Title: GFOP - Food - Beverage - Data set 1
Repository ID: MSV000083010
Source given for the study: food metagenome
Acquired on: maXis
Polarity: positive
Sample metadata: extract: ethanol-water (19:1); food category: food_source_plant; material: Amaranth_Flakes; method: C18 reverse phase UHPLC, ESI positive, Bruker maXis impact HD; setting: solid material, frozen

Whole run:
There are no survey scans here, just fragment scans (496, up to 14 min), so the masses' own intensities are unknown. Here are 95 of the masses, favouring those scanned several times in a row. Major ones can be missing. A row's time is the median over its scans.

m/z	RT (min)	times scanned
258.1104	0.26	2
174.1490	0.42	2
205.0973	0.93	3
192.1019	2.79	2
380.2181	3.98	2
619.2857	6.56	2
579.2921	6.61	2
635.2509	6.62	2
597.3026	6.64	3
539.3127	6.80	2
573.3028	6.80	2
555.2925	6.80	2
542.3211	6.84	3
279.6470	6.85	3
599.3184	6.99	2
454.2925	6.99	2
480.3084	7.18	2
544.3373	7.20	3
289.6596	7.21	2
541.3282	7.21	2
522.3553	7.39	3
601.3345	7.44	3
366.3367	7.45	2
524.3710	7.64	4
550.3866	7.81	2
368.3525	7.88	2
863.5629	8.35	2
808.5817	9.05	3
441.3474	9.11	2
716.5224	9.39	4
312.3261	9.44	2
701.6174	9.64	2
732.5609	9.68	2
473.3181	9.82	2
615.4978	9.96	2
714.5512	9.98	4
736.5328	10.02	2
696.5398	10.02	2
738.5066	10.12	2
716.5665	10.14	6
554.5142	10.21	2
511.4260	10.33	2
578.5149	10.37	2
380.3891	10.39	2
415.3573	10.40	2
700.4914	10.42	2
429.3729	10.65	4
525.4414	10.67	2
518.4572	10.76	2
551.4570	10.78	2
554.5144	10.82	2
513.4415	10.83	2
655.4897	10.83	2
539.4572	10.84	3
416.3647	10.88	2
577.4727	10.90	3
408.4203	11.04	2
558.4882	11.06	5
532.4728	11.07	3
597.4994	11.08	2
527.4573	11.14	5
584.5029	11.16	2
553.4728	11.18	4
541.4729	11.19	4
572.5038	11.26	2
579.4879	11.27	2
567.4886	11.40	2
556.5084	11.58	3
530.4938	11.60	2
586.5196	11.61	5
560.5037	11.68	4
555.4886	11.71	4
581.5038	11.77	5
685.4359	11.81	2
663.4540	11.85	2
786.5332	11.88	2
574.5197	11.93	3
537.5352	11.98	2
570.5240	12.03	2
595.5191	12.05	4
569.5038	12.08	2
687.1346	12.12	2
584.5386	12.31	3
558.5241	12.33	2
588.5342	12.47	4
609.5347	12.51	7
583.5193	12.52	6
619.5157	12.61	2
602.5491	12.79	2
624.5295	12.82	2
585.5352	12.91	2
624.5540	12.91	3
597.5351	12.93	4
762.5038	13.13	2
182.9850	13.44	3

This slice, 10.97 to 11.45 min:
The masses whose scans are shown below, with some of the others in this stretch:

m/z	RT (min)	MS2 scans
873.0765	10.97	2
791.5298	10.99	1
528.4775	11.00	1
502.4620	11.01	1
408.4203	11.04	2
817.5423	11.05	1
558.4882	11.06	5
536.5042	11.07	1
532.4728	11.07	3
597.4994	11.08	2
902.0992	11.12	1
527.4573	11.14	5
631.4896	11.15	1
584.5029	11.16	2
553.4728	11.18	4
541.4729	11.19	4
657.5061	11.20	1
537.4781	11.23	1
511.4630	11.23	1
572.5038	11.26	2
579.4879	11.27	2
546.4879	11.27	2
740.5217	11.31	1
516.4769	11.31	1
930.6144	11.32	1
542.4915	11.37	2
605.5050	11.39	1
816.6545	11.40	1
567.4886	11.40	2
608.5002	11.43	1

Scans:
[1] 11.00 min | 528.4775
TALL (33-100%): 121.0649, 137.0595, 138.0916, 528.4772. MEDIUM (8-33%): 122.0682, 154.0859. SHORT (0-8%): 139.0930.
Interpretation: Ion formula C35H62NO2+; adduct and structure open. Confidence 1.00.
Assigned peaks:
- 121.0649: C8H9O+
- 137.0595: C8H9O2+
- 138.0916: C8H12NO+
- 154.0859: C8H12NO2+
- 528.4772: C35H62NO2+ (precursor)

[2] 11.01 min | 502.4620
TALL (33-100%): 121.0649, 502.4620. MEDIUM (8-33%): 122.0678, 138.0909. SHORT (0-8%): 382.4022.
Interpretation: [M+H]+ of N-[2-(4-hydroxyphenyl)ethyl]pentacosanamide (C33H59NO2); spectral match. CCCCCCCCCCCCCCCCCCCCCCCCC(=O)NCCc1ccc(O)cc1 The spectrum does not place double bonds or branches.
Assigned peaks:
- 121.0649: C8H9O+
- 138.0909: C8H12NO+
- 502.4620: C33H60NO2+ (precursor)

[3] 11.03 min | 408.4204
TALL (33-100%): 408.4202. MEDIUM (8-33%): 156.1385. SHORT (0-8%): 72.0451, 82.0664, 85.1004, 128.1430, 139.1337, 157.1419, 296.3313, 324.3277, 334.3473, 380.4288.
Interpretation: Ion C27H54NO+, likely [M+H]+ of C27H53NO; structure open. Confidence 0.82.
Assigned peaks:
- 72.0451: C3H6NO+
- 128.1430: C8H18N+
- 156.1385: C9H18NO+
- 408.4202: C27H54NO+ (precursor)

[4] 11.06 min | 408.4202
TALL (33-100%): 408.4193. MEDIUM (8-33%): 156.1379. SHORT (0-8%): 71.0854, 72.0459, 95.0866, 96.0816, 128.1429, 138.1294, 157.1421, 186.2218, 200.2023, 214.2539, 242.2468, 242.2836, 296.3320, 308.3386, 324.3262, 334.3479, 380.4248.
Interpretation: Ion C27H54NO+, likely [M+H]+ of C27H53NO; structure open. Confidence 0.79.
Assigned peaks:
- 96.0816: C6H10N+
- 128.1429: C8H18N+
- 156.1379: C9H18NO+
- 186.2218: C12H28N+
- 242.2836: C16H36N+
- 296.3320: C20H42N+
- 324.3262: C21H42NO+ loss of C6H12
- 334.3479: C23H44N+ loss of C4H10O
- 380.4248: C26H54N+ loss of CO
- 408.4193: C27H54NO+ (precursor)

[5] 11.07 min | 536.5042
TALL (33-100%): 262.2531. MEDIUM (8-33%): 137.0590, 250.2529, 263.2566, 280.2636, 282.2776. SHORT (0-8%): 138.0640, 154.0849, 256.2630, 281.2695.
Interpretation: A weak lead: Cer 34:2;O2, C34H65NO3, [M+H]+. Confidence 0.52.
Assigned peaks:
- 137.0590: C8H9O2+
- 250.2529: C17H32N+
- 256.2630: C16H34NO+
- 262.2531: C18H32N+
- 280.2636: C18H34NO+
- 282.2776: C18H36NO+

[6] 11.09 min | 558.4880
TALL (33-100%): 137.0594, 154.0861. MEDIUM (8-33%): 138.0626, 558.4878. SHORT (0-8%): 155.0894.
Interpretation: Appears at about the same time as scan 5, and together they fit one molecule, C34H65NO3, as [M+H]+ there and [M+Na]+ here. Without that clue: FA 28:1 amide of dopamine, C36H63NO3, [M+H]+ (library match).
Assigned peaks:
- 137.0594: C8H9O2+
- 154.0861: C8H12NO2+
- 558.4878: C36H64NO3+ (precursor)

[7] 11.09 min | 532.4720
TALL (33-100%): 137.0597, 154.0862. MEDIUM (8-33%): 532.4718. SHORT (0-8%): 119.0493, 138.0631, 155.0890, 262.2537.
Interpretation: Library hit: CCCCCCCCCCCCCCCCCCCCCCCCCC(=O)NCCc1ccc(O)c(O)c1; C34H61NO3; [M+H]+. Branching and double-bond position are not determined by this spectrum.
Assigned peaks:
- 119.0493: C8H7O+
- 137.0597: C8H9O2+
- 154.0862: C8H12NO2+
- 532.4718: C34H62NO3+ (precursor)

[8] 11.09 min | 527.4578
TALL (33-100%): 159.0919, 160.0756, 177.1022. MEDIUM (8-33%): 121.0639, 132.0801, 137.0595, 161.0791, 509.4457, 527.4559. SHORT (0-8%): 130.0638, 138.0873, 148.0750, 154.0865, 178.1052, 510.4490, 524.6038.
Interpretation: [M+H]+ of C34H58N2O2; probably N-lignoceroyl-5-hydroxytryptamide, CCCCCCCCCCCCCCCCCCCCCCCC(=O)NCCc1c[nH]c2ccc(O)cc12 or a near isomer. Confidence 0.79. Class: Indoles and derivatives.
Assigned peaks:
- 121.0639: C8H9O+
- 132.0801: C9H10N+
- 137.0595: C8H9O2+
- 154.0865: C8H12NO2+
- 159.0919: C10H11N2+
- 160.0756: C10H10NO+
- 177.1022: C10H13N2O+
- 509.4457: C34H57N2O+ loss of H2O
- 527.4559: C34H59N2O2+ (precursor)

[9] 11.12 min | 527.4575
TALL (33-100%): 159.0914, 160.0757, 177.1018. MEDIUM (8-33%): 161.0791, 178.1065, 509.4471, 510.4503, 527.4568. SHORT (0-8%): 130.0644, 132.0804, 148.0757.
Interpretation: [M+H]+ of C34H58N2O2; probably N-lignoceroyl-5-hydroxytryptamide, CCCCCCCCCCCCCCCCCCCCCCCC(=O)NCCc1c[nH]c2ccc(O)cc12 or a near isomer. Confidence 0.79.
Assigned peaks:
- 130.0644: C9H8N+
- 132.0804: C9H10N+
- 148.0757: C9H10NO+
- 159.0914: C10H11N2+
- 160.0757: C10H10NO+
- 177.1018: C10H13N2O+
- 509.4471: C34H57N2O+ loss of H2O
- 527.4568: C34H59N2O2+ (precursor)

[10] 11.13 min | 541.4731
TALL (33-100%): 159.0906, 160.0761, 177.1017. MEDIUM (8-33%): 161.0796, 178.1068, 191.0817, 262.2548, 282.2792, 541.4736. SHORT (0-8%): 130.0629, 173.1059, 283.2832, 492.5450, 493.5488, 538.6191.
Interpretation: Ion C35H61N2O2+, likely [M+H]+ of C35H60N2O2; structure open. This scan alone may not settle the call. Confidence 0.71.
Assigned peaks:
- 159.0906: C10H11N2+
- 160.0761: C10H10NO+
- 177.1017: C10H13N2O+
- 191.0817: C10H11N2O2+
- 282.2792: C18H36NO+
- 541.4736: C35H61N2O2+ (precursor)
Candidates for C35H60N2O2 [M+H]+, with the chance of each:
- CCCCCCCC(O)CCCCCCCCCCCCCCCCC(=O)NCCc1c[nH]c2ccccc12 (in silico), p=0.04
- CCCCCCCCCCCCCCCCCCC(O)CCCCCC(=O)NCCc1c[nH]c2ccccc12 (in silico), p=0.03
- O=C(CCCCCCCCCCCCCCCCCCCCCCCCO)NCCc1c[nH]c2ccccc12 (in silico), p=0.03
- not listed, p=0.90

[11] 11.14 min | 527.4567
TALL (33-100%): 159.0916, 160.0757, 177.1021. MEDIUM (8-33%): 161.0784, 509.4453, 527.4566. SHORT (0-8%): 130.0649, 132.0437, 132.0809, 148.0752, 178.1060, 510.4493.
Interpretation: [M+H]+ of C34H58N2O2; probably N-lignoceroyl-5-hydroxytryptamide, CCCCCCCCCCCCCCCCCCCCCCCC(=O)NCCc1c[nH]c2ccc(O)cc12 or a near isomer. Confidence 0.79.
Assigned peaks:
- 130.0649: C9H8N+
- 132.0437: C8H6NO+
- 132.0809: C9H10N+
- 148.0752: C9H10NO+
- 159.0916: C10H11N2+
- 160.0757: C10H10NO+
- 177.1021: C10H13N2O+
- 509.4453: C34H57N2O+ loss of H2O
- 527.4566: C34H59N2O2+ (precursor)

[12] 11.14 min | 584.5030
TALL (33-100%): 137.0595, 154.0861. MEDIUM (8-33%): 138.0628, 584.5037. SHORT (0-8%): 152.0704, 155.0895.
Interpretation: [M+H]+ of FA 30:2 amide of dopamine, C38H65NO3; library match, given at the level the spectrum supports.
Assigned peaks:
- 137.0595: C8H9O2+
- 152.0704: C8H10NO2+
- 154.0861: C8H12NO2+
- 584.5037: C38H66NO3+ (precursor)

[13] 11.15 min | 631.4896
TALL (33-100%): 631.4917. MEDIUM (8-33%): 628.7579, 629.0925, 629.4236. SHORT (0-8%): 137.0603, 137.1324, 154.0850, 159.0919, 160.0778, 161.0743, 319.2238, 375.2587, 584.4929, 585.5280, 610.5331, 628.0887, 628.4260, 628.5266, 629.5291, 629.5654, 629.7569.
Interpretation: Tentative composition C37H68NaO6+.

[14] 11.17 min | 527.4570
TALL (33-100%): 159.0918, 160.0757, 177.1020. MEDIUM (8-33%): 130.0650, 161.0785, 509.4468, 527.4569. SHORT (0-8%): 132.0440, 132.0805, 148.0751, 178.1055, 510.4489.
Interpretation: [M+H]+ of C34H58N2O2; probably N-lignoceroyl-5-hydroxytryptamide, CCCCCCCCCCCCCCCCCCCCCCCC(=O)NCCc1c[nH]c2ccc(O)cc12 or a near isomer. Confidence 0.79.
Assigned peaks:
- 130.0650: C9H8N+
- 132.0805: C9H10N+
- 148.0751: C9H10NO+
- 159.0918: C10H11N2+
- 160.0757: C10H10NO+
- 177.1020: C10H13N2O+
- 509.4468: C34H57N2O+ loss of H2O
- 527.4569: C34H59N2O2+ (precursor)

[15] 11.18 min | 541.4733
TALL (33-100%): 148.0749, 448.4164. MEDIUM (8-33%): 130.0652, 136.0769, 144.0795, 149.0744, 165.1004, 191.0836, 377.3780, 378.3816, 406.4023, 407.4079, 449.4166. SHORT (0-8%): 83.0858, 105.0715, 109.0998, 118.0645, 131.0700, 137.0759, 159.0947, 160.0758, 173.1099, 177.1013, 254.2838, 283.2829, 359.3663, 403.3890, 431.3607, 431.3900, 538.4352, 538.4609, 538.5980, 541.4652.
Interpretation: Tentative composition C35H61N2O2+. Confidence 0.54.
Assigned peaks:
- 130.0652: C9H8N+
- 148.0749: C9H10NO+
- 160.0758: C10H10NO+
- 177.1013: C10H13N2O+
- 254.2838: C17H36N+
- 359.3663: C26H47+
- 377.3780: C26H49O+
- 406.4023: C27H52NO+
- 448.4164: C29H54NO2+ loss of C6H7N

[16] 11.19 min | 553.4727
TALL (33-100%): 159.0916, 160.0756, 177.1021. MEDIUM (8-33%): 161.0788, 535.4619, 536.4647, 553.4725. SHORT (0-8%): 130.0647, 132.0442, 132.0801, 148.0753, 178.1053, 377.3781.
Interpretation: [M+H]+ of FA 26:1 amide of serotonin, C36H60N2O2; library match, given at the level the spectrum supports.
Assigned peaks:
- 130.0647: C9H8N+
- 132.0442: C8H6NO+
- 132.0801: C9H10N+
- 148.0753: C9H10NO+
- 159.0916: C10H11N2+
- 160.0756: C10H10NO+
- 177.1021: C10H13N2O+
- 377.3781: C26H49O+
- 535.4619: C36H59N2O+ loss of H2O
- 553.4725: C36H61N2O2+ (precursor)

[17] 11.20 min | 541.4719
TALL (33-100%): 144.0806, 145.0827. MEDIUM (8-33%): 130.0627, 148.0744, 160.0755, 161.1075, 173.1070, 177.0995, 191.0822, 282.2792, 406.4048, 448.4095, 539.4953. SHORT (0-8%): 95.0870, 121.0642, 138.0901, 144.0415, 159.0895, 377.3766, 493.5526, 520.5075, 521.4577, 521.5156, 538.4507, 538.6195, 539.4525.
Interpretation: Ion C35H61N2O2+, likely [M+H]+ of C35H60N2O2; structure open. Confidence 0.76.
Assigned peaks:
- 121.0642: C8H9O+
- 144.0806: C10H10N+
- 160.0755: C10H10NO+
- 161.1075: C10H13N2+
- 173.1070: C11H13N2+
- 191.0822: C10H11N2O2+
- 282.2792: C18H36NO+
- 377.3766: C26H49O+
- 406.4048: C27H52NO+
Candidates for C35H60N2O2 [M+H]+, with the chance of each:
- CCCCCCCC(O)CCCCCCCCCCCCCCCCC(=O)NCCc1c[nH]c2ccccc12 (in silico), p=0.06
- CCCCCCCCCCCCCCCCCCC(O)CCCCCC(=O)NCCc1c[nH]c2ccccc12 (in silico), p=0.06
- O=C(CCCCCCCCCCCCCCCCCCCCCCCCO)NCCc1c[nH]c2ccccc12 (in silico), p=0.05
- not listed, p=0.83

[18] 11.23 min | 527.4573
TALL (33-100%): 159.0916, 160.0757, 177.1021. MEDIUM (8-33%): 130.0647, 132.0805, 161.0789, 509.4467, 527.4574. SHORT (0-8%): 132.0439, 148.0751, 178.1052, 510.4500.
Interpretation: [M+H]+ of C34H58N2O2; probably N-lignoceroyl-5-hydroxytryptamide, CCCCCCCCCCCCCCCCCCCCCCCC(=O)NCCc1c[nH]c2ccc(O)cc12 or a near isomer. Confidence 0.79.
Assigned peaks:
- 130.0647: C9H8N+
- 132.0805: C9H10N+
- 148.0751: C9H10NO+
- 159.0916: C10H11N2+
- 160.0757: C10H10NO+
- 177.1021: C10H13N2O+
- 509.4467: C34H57N2O+ loss of H2O
- 527.4574: C34H59N2O2+ (precursor)

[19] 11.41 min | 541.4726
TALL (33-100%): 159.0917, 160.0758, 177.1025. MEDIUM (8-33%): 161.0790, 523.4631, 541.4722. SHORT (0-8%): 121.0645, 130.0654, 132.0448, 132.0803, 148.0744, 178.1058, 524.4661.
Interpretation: C35H60N2O2, [M+H]+, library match (level 2). SMILES C(CCCCCCC)CCCCCCCCCCCCCCCCC(=O)NCCc1c[nH]c2ccc(O)cc12 Chain, branch and double-bond positions are not determined.
Assigned peaks:
- 121.0645: C8H9O+
- 130.0654: C9H8N+
- 132.0448: C8H6NO+
- 132.0803: C9H10N+
- 159.0917: C10H11N2+
- 160.0758: C10H10NO+
- 177.1025: C10H13N2O+
- 523.4631: C35H59N2O+ loss of H2O
- 541.4722: C35H61N2O2+ (precursor)

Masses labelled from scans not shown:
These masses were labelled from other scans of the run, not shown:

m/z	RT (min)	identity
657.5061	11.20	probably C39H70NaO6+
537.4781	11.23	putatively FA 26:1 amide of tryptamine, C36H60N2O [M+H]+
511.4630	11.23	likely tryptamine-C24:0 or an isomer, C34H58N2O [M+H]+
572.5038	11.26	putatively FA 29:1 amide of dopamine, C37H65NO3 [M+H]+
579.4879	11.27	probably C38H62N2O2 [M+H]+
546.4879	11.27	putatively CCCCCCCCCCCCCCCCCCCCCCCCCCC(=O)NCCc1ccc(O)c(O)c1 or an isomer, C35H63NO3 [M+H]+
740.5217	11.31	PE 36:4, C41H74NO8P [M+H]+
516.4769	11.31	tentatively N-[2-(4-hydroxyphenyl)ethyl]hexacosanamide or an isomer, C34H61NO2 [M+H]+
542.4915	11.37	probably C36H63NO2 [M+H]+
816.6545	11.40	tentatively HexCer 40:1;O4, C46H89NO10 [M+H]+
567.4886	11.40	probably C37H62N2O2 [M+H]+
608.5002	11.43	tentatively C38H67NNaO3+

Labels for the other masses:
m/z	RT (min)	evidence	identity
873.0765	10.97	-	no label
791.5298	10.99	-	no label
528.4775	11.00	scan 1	C35H62NO2+
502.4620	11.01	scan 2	putatively N-[2-(4-hydroxyphenyl)ethyl]pentacosanamide or an isomer, C33H59NO2 [M+H]+
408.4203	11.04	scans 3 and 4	probably C27H53NO [M+H]+
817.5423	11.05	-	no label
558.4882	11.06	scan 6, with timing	putatively FA 28:1 amide of dopamine, C36H63NO3 [M+H]+, though it may just be [M+Na]+ of the molecule that gives 536.5042 (tentatively Cer 34:2;O2)
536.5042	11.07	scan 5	tentatively Cer 34:2;O2, C34H65NO3 [M+H]+
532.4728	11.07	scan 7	putatively CCCCCCCCCCCCCCCCCCCCCCCCCC(=O)NCCc1ccc(O)c(O)c1 or an isomer, C34H61NO3 [M+H]+
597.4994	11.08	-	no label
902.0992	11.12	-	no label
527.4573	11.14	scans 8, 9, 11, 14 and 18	likely N-lignoceroyl-5-hydroxytryptamide or an isomer, C34H58N2O2 [M+H]+
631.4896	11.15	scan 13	tentatively C37H68NaO6+
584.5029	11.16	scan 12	putatively FA 30:2 amide of dopamine, C38H65NO3 [M+H]+
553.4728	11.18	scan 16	putatively FA 26:1 amide of serotonin, C36H60N2O2 [M+H]+
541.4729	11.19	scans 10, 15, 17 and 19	putatively CCCCCCCCCCCCCCCCCCCCCCCCC(=O)NCCc1c[nH]c2ccc(O)cc12 or an isomer, C35H60N2O2 [M+H]+
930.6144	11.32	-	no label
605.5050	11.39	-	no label